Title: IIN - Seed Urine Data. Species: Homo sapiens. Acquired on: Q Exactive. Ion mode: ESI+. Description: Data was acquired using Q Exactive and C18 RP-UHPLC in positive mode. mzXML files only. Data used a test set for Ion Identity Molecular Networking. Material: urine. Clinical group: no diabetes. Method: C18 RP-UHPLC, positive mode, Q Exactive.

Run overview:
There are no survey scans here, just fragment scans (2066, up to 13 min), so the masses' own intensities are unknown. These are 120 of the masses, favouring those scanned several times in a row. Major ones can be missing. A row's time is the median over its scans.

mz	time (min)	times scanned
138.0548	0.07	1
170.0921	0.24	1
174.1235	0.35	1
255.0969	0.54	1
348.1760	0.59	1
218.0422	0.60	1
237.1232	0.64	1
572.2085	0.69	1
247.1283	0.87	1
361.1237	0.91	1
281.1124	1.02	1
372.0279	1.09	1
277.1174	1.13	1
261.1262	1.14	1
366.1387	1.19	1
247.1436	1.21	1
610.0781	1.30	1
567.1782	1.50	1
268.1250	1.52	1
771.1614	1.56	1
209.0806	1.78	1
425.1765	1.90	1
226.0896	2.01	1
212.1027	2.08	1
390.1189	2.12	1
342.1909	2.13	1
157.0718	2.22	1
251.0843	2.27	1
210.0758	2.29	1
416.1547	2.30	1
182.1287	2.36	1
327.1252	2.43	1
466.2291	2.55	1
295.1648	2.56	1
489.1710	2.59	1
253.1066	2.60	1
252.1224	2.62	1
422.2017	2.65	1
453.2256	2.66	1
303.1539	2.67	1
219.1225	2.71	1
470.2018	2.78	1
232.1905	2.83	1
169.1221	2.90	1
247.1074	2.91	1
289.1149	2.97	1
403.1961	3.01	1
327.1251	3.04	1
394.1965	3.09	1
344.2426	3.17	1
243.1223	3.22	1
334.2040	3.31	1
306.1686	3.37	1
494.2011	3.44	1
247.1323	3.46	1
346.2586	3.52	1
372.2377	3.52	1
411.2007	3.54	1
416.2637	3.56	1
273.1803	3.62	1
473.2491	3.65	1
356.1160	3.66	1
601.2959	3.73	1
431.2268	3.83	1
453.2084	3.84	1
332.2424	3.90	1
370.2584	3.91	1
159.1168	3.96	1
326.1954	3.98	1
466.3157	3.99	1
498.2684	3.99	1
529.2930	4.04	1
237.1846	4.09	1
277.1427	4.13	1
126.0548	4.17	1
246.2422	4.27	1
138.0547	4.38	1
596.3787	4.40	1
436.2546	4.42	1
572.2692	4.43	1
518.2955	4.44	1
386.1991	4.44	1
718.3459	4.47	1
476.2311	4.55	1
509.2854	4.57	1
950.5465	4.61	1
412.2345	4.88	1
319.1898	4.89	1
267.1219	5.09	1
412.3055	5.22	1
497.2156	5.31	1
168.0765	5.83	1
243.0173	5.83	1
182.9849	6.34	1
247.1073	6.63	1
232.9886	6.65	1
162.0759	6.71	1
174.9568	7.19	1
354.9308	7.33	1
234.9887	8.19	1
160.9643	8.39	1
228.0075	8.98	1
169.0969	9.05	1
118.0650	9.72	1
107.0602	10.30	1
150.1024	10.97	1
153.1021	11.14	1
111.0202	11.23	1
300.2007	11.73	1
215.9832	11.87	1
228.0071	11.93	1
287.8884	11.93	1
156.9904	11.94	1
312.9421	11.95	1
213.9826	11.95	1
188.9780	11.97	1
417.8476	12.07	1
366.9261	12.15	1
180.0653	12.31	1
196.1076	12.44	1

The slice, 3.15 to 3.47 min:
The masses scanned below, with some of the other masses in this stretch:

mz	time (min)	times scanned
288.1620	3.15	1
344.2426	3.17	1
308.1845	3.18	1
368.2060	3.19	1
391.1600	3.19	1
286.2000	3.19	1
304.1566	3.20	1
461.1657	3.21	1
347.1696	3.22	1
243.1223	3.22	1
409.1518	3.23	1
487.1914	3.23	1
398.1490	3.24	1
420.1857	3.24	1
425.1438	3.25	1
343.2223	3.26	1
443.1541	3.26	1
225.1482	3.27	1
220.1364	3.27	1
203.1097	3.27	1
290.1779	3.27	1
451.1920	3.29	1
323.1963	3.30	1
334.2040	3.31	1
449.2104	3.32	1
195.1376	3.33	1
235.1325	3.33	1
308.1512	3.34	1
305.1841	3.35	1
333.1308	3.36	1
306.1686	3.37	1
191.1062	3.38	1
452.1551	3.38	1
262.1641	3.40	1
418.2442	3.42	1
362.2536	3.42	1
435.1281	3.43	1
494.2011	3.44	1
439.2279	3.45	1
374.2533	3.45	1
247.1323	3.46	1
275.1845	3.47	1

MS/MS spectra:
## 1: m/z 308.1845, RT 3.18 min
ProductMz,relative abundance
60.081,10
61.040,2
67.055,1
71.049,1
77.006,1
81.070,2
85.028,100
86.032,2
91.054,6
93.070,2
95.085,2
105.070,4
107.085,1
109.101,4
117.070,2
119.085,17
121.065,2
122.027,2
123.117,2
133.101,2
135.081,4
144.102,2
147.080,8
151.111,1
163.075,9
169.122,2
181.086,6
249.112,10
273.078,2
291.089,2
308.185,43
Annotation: Tentative composition C17H26NO4+. Another ion of the same compound would help confirm this.
Annotated peaks:
- m/z 60.081 C3H10N+
- m/z 85.028 C4H5O2+
- m/z 91.054 C7H7+
- m/z 105.070 C8H9+
- m/z 119.085 C9H11+ (C8H15NO4 lost)
- m/z 135.081 C9H11O+ (C8H15NO3 lost)
- m/z 147.080 C10H11O+ (C7H15NO3 lost)
- m/z 163.075 C10H11O2+ (C7H15NO2 lost)
- m/z 181.086 C10H13O3+ (C7H13NO lost)
- m/z 249.112 C14H17O4+ (C3H9N lost)
- m/z 308.185 C17H26NO4+ precursor

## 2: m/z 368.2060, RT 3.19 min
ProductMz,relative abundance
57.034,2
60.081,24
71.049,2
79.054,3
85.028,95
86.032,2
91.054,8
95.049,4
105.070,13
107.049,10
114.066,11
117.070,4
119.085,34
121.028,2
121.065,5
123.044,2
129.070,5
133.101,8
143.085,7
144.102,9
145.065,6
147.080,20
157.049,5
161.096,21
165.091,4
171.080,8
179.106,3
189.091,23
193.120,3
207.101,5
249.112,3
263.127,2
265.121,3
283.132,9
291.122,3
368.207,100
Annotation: Tentatively the lipid CAR 12:4;O2 (C19H29NO6, [M+H]+).
Annotated peaks:
- m/z 60.081 C3H10N+
- m/z 85.028 C4H5O2+
- m/z 91.054 C7H7+
- m/z 95.049 C6H7O+
- m/z 105.070 C8H9+
- m/z 107.049 C7H7O+
- m/z 119.085 C9H11+
- m/z 121.065 C8H9O+
- m/z 129.070 C10H9+
- m/z 133.101 C10H13+
- m/z 143.085 C11H11+
- m/z 144.102 C7H14NO2+
- m/z 145.065 C10H9O+
- m/z 147.080 C10H11O+
- m/z 157.049 C7H9O4+
- m/z 161.096 C11H13O+
- m/z 165.091 C10H13O2+
- m/z 171.080 C12H11O+
- m/z 189.091 C12H13O2+ (C7H17NO4 lost)
- m/z 207.101 C12H15O3+ (C7H15NO3 lost)
- m/z 283.132 C18H19O3+
- m/z 368.207 C19H30NO6+ precursor

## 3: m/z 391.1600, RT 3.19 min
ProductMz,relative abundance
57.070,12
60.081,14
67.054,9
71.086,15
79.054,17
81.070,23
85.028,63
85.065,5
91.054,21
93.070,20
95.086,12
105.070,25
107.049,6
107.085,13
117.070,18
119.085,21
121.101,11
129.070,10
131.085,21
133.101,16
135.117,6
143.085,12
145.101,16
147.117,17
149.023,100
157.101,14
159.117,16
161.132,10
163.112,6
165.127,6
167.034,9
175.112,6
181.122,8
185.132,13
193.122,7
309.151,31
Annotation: Fragments with one fitting formula: 163.112 C11H15O+, 161.132 C12H17+, 159.117 C12H15+, 157.101 C12H13+, 147.117 C11H15+, 145.101 C11H13+, 143.085 C11H11+, 135.117 C10H15+, 133.101 C10H13+, 131.085 C10H11+, 129.070 C10H9+, 121.101 C9H13+, 119.085 C9H11+, 117.070 C9H9+, 107.085 C8H11+, 107.049 C7H7O+, 105.070 C8H9+, 95.086 C7H11+, 93.070 C7H9+, 91.054 C7H7+, 85.065 C5H9O+, 85.028 C4H5O2+, 81.070 C6H9+, 79.054 C6H7+, 71.086 C5H11+, 67.054 C5H7+, 60.081 C3H10N+, 57.070 C4H9+. Often a marker: 91.054 (benzyl or tropylium), 85.028 (the acylcarnitine marker); isomers are possible.

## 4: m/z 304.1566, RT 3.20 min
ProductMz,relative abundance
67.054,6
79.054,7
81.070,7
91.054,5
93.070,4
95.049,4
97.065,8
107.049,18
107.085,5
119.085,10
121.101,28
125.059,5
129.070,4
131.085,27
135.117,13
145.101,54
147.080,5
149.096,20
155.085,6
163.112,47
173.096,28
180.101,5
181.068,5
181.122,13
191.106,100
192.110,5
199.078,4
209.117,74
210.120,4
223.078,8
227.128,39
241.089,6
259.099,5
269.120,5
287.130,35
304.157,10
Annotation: Neutral losses: NH3 to 287.130. Tentative formulas, best first: C14H26NO4S+, score 0.88. Under C14H26NO4S+: assigned ions: 287.130 C14H23O4S+, 269.120 C14H21O3S+, 259.099 C12H19O4S+, 241.089 C12H17O3S+, 227.128 C12H19O4+, 223.078 C12H15O2S+, 209.117 C12H17O3+, 191.106 C12H15O2+, 181.122 C11H17O2+, 180.101 C10H14NO2+, 173.096 C12H13O+, 163.112 C11H15O+, 155.085 C12H11+, 149.096 C10H13O+, 147.080 C10H11O+, 145.101 C11H13+, 135.117 C10H15+, 131.085 C10H11+, 129.070 C10H9+, 125.059 C7H9O2+, 121.101 C9H13+, 119.085 C9H11+, 107.085 C8H11+, 107.049 C7H7O+, 97.065 C6H9O+, 93.070 C7H9+, 91.054 C7H7+, 81.070 C6H9+, 79.054 C6H7+, 67.054 C5H7+.

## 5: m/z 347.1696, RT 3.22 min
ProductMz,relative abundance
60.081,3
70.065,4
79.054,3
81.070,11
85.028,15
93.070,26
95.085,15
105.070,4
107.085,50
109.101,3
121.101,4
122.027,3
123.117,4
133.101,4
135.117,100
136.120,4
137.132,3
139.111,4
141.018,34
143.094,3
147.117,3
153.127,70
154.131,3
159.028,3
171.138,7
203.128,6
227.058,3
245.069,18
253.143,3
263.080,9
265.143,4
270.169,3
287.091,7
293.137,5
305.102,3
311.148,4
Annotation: Ion C16H27O8+, likely [M+H]+ of C16H26O8; structure open.
Annotated peaks:
- m/z 81.070 C6H9+
- m/z 85.028 C4H5O2+
- m/z 93.070 C7H9+
- m/z 95.085 C7H11+
- m/z 107.085 C8H11+
- m/z 123.117 C9H15+
- m/z 135.117 C10H15+
- m/z 141.018 C6H5O4+
- m/z 153.127 C10H17O+ (C6H10O7 lost)
- m/z 171.138 C10H19O2+ (C6H8O6 lost)
- m/z 203.128 C10H19O4+ (C6H8O4 lost)
- m/z 293.137 C16H21O5+ (3 H2O lost)

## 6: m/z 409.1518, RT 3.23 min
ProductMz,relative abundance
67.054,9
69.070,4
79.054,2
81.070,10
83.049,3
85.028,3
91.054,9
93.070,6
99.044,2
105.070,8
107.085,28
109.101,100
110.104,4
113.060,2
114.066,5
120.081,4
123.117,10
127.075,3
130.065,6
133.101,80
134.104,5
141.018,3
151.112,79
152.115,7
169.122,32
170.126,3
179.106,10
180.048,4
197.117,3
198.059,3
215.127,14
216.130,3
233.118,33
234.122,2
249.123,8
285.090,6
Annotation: Fragments with one fitting formula: 169.122 C10H17O2+, 151.112 C10H15O+, 133.101 C10H13+, 130.065 C9H8N+, 123.117 C9H15+, 109.101 C8H13+, 107.085 C8H11+, 105.070 C8H9+, 93.070 C7H9+, 91.054 C7H7+, 81.070 C6H9+, 67.054 C5H7+.

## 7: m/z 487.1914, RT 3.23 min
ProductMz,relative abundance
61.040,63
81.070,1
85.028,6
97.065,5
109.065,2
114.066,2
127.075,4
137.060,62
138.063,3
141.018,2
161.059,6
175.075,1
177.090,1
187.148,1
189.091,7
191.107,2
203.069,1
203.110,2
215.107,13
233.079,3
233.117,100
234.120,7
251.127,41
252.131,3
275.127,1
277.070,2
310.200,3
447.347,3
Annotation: Tentative formulas, best first: C21H31N2O11+, score 0.53. Under C21H31N2O11+: peaks explained: 251.127 C14H19O4+, 233.117 C14H17O3+, 215.107 C14H15O2+, 189.091 C12H13O2+, 161.059 C10H9O2+, 137.060 C8H9O2+, 127.075 C7H11O2+, 97.065 C6H9O+, 85.028 C4H5O2+.

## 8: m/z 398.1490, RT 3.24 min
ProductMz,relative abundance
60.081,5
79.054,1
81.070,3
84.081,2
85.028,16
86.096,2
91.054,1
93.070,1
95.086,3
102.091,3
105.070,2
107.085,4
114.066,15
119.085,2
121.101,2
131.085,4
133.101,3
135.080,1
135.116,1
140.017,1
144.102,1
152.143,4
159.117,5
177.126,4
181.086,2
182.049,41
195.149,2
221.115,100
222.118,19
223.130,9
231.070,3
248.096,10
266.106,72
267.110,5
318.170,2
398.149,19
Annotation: Ion C16H24N5O5S+, likely [M+H]+ of C16H23N5O5S; structure open.
Possible structures for C16H23N5O5S [M+H]+ (probability):
- 2-Methylthioribosyl-trans-zeatin, CSc1nc(NCC=C(C)CO)c2ncn(C3OC(CO)C(O)C3O)c2n1, p=49%
- CSc1nc(NC(O)C=C(C)C)c2ncn(C3OC(CO)C(O)C3O)c2n1, p=3%
- other, p=48%
Annotated peaks:
- m/z 60.081 C3H10N+
- m/z 85.028 C4H5O2+
- m/z 114.066 C4H8N3O+
- m/z 131.085 C10H11+
- m/z 159.117 C12H15+
- m/z 182.049 C6H8N5S+
- m/z 221.115 C11H15N3O2+•
- m/z 266.106 C11H16N5OS+ (C5H8O4 lost)
- m/z 398.149 C16H24N5O5S+ precursor

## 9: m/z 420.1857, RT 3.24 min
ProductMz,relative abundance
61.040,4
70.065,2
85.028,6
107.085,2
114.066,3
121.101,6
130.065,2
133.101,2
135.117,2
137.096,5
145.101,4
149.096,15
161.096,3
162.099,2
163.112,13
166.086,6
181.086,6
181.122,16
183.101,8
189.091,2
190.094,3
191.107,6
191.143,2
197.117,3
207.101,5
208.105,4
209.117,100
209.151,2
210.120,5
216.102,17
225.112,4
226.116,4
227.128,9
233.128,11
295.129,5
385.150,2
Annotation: Ion C18H30NO10+, likely [M+NH4]+ of C18H26O10; structure open.
Annotated peaks:
- m/z 85.028 C4H5O2+
- m/z 121.101 C9H13+
- m/z 137.096 C9H13O+
- m/z 145.101 C11H13+
- m/z 149.096 C10H13O+
- m/z 163.112 C11H15O+
- m/z 166.086 C9H12NO2+
- m/z 181.086 C10H13O3+
- m/z 181.122 C11H17O2+
- m/z 183.101 C10H15O3+
- m/z 191.107 C12H15O2+
- m/z 207.101 C12H15O3+
- m/z 209.117 C12H17O3+
- m/z 216.102 C13H14NO2+
- m/z 227.128 C12H19O4+ (C6H11NO6 lost)

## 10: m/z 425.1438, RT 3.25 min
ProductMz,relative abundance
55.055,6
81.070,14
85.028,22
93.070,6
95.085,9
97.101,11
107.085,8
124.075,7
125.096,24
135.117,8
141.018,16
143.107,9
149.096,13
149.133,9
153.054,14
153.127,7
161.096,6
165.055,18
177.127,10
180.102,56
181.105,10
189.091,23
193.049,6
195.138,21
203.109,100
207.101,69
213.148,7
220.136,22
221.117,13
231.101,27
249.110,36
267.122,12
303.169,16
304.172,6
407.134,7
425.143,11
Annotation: Composition C20H25O10+; not identified further.
Annotated peaks:
- m/z 55.055 C4H7+
- m/z 81.070 C6H9+
- m/z 85.028 C4H5O2+
- m/z 93.070 C7H9+
- m/z 95.085 C7H11+
- m/z 97.101 C7H13+
- m/z 107.085 C8H11+
- m/z 125.096 C8H13O+
- m/z 135.117 C10H15+
- m/z 141.018 C6H5O4+
- m/z 143.107 C8H15O2+
- m/z 149.096 C10H13O+
- m/z 149.133 C11H17+
- m/z 153.054 C8H9O3+
- m/z 153.127 C10H17O+
- m/z 161.096 C11H13O+
- m/z 165.055 C9H9O3+
- m/z 177.127 C12H17O+
- m/z 189.091 C12H13O2+
- m/z 193.049 C10H9O4+
- m/z 195.138 C12H19O2+
- m/z 207.101 C12H15O3+
- m/z 213.148 C12H21O3+
- m/z 221.117 C13H17O3+
- m/z 231.101 C14H15O3+ (C6H10O7 lost)
- m/z 267.122 C14H19O5+ (C6H6O5 lost)
- m/z 407.134 C20H23O9+ (H2O lost)
- m/z 425.143 C20H25O10+ precursor

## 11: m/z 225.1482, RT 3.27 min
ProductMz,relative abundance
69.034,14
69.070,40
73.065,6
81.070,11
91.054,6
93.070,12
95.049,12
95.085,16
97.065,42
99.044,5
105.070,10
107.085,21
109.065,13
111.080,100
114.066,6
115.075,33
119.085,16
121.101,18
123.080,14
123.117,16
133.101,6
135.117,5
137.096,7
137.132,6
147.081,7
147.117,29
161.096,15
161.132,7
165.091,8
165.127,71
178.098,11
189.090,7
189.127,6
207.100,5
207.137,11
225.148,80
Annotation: Composition C13H21O3+; not identified further.
Annotated peaks:
- m/z 69.034 C4H5O+ (C9H16O2 lost)
- m/z 69.070 C5H9+ (C8H12O3 lost)
- m/z 73.065 C4H9O+ (C9H12O2 lost)
- m/z 81.070 C6H9+ (C7H12O3 lost)
- m/z 91.054 C7H7+ (C6H14O3 lost)
- m/z 93.070 C7H9+ (C6H12O3 lost)
- m/z 95.049 C6H7O+ (C7H14O2 lost)
- m/z 95.085 C7H11+ (C6H10O3 lost)
- m/z 97.065 C6H9O+ (C7H12O2 lost)
- m/z 99.044 C5H7O2+ (C8H14O lost)
- m/z 105.070 C8H9+ (C5H12O3 lost)
- m/z 107.085 C8H11+ (C5H10O3 lost)
- m/z 109.065 C7H9O+ (C6H12O2 lost)
- m/z 111.080 C7H11O+ (C6H10O2 lost)
- m/z 115.075 C6H11O2+ (C7H10O lost)
- m/z 119.085 C9H11+ (C4H10O3 lost)
- m/z 121.101 C9H13+ (C4H8O3 lost)
- m/z 123.080 C8H11O+ (C5H10O2 lost)
- m/z 123.117 C9H15+ (C4H6O3 lost)
- m/z 133.101 C10H13+ (C3H8O3 lost)
- m/z 135.117 C10H15+ (C3H6O3 lost)
- m/z 137.096 C9H13O+ (C4H8O2 lost)
- m/z 137.132 C10H17+ (C3H4O3 lost)
- m/z 147.081 C10H11O+
- m/z 147.117 C11H15+ (C2H6O3 lost)
- m/z 161.096 C11H13O+
- m/z 161.132 C12H17+ (CH2O2 + H2O lost)
- m/z 165.091 C10H13O2+ (C3H8O lost)
- m/z 165.127 C11H17O+ (C2H4O2 lost)
- m/z 178.098 C11H14O2+•
- m/z 189.127 C13H17O+ (2 H2O lost)
- m/z 207.137 C13H19O2+ (H2O lost)
- m/z 225.148 C13H21O3+ precursor

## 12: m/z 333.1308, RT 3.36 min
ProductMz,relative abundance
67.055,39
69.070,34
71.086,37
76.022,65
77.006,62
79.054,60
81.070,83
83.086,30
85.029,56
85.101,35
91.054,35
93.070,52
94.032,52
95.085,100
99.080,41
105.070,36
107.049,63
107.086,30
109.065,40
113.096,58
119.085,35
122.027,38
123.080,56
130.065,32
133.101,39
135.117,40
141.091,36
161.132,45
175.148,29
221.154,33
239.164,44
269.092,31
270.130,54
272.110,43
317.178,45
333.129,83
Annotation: Fragments with one fitting formula: 161.132 C12H17+, 141.091 C8H13O2+, 135.117 C10H15+, 133.101 C10H13+, 130.065 C9H8N+, 123.080 C8H11O+, 119.085 C9H11+, 113.096 C7H13O+, 109.065 C7H9O+, 107.086 C8H11+, 107.049 C7H7O+, 105.070 C8H9+, 99.080 C6H11O+, 95.085 C7H11+, 93.070 C7H9+, 91.054 C7H7+, 85.101 C6H13+, 85.029 C4H5O2+, 83.086 C6H11+, 81.070 C6H9+, 79.054 C6H7+, 71.086 C5H11+, 69.070 C5H9+, 67.055 C5H7+. Often a marker: 130.065 (indole methylene), 91.054 (benzyl or tropylium); isomers are possible.

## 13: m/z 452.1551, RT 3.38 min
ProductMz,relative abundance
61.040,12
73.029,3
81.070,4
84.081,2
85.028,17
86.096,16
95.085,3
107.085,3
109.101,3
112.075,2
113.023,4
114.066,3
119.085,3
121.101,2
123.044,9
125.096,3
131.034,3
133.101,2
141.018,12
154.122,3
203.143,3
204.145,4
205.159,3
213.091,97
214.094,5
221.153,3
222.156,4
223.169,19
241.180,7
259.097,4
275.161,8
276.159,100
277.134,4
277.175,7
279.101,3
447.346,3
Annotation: Tentative composition C21H26NO10+.
Annotated peaks:
- m/z 81.070 C6H9+
- m/z 85.028 C4H5O2+
- m/z 123.044 C7H7O2+
- m/z 141.018 C6H5O4+
- m/z 213.091 C14H13O2+
- m/z 276.159 C16H22NO3+ (C5H4O7 lost)

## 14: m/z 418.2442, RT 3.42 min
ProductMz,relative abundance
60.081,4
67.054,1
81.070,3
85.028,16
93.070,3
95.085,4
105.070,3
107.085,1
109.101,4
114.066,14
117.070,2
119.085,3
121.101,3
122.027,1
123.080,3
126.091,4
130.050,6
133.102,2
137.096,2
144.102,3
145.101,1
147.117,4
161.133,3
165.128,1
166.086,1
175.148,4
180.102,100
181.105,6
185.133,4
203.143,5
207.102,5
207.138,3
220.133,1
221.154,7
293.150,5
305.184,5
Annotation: Fragments with one fitting formula: 130.050 C5H8NO3+, 114.066 C4H8N3O+, 85.028 C4H5O2+. Often a marker: 85.028 (the acylcarnitine marker); isomers are possible. Tentative formulas, best first: C21H32N5O4+, score 0.30.

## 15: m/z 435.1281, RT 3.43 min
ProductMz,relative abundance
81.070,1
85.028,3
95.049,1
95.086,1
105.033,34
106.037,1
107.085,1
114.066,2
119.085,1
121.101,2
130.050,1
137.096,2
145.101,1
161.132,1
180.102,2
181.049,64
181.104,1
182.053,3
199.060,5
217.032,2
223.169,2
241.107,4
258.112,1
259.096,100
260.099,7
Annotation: Ion C21H23O10+, likely [M+H]+ of C21H22O10; structure open. Likely class: Organooxygen compounds.
Annotated peaks:
- m/z 105.033 C7H5O+
- m/z 181.049 C9H9O4+
- m/z 199.060 C9H11O5+
- m/z 241.107 C12H17O5+ (C9H6O5 lost)
- m/z 259.096 C15H15O4+ (C6H8O6 lost)

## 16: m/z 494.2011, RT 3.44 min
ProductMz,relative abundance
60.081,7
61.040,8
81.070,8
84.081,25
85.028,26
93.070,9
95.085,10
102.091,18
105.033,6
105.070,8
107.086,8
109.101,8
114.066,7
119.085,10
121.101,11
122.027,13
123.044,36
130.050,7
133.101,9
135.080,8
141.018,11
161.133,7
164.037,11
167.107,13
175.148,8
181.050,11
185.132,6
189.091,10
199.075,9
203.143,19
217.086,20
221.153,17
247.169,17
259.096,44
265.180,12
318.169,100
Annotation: Composition C24H32NO10+; not identified further.
Annotated peaks:
- m/z 60.081 C3H10N+
- m/z 81.070 C6H9+
- m/z 84.081 C5H10N+
- m/z 85.028 C4H5O2+
- m/z 93.070 C7H9+
- m/z 95.085 C7H11+
- m/z 102.091 C5H12NO+
- m/z 105.033 C7H5O+
- m/z 105.070 C8H9+
- m/z 107.086 C8H11+
- m/z 109.101 C8H13+
- m/z 119.085 C9H11+
- m/z 121.101 C9H13+
- m/z 123.044 C7H7O2+
- m/z 130.050 C5H8NO3+
- m/z 133.101 C10H13+
- m/z 135.080 C9H11O+
- m/z 141.018 C6H5O4+
- m/z 161.133 C12H17+
- m/z 167.107 C10H15O2+
- m/z 175.148 C13H19+
- m/z 181.050 C9H9O4+
- m/z 185.132 C14H17+
- m/z 189.091 C12H13O2+
- m/z 199.075 C13H11O2+
- m/z 203.143 C14H19O+
- m/z 217.086 C13H13O3+
- m/z 221.153 C14H21O2+
- m/z 247.169 C16H23O2+
- m/z 259.096 C15H15O4+
- m/z 265.180 C16H25O3+
- m/z 318.169 C18H24NO4+ (C6H8O6 lost)

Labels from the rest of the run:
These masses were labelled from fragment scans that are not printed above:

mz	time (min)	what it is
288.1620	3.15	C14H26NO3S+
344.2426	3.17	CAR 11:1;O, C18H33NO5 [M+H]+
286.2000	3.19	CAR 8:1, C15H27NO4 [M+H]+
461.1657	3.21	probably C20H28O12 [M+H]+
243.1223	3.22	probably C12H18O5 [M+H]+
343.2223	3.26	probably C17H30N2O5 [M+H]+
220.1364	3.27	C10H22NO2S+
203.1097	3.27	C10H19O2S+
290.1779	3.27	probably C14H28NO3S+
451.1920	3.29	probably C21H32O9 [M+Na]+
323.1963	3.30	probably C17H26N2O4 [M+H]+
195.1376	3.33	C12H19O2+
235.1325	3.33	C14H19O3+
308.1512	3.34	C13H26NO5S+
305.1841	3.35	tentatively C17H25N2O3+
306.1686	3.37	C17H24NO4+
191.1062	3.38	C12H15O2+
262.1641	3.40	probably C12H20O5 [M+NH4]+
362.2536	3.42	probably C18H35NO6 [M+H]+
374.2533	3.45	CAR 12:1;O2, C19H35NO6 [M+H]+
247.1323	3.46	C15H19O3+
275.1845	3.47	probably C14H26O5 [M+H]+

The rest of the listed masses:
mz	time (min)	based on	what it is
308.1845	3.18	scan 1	tentatively C17H26NO4+
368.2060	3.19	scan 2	tentatively CAR 12:4;O2, C19H29NO6 [M+H]+
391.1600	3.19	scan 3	unknown
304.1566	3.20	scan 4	unknown
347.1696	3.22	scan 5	probably C16H26O8 [M+H]+
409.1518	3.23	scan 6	unknown
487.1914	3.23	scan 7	unknown
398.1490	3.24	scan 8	probably C16H23N5O5S [M+H]+
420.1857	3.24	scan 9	probably C18H26O10 [M+NH4]+
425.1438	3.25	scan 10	C20H25O10+
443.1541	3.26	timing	probably [M+H-H2O]+ of the molecule that gives 461.1657 (C20H28O12)
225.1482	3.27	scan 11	C13H21O3+
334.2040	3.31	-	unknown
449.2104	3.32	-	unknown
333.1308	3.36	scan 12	unknown
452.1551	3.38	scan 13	tentatively C21H26NO10+
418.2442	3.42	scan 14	unknown
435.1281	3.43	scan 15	probably C21H22O10 [M+H]+
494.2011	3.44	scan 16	C24H32NO10+
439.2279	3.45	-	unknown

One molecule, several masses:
- At 3.21 min, 2 masses probably come from one molecule, C20H28O12: 461.1657 [M+H]+ and 443.1541 [M+H-H2O]+.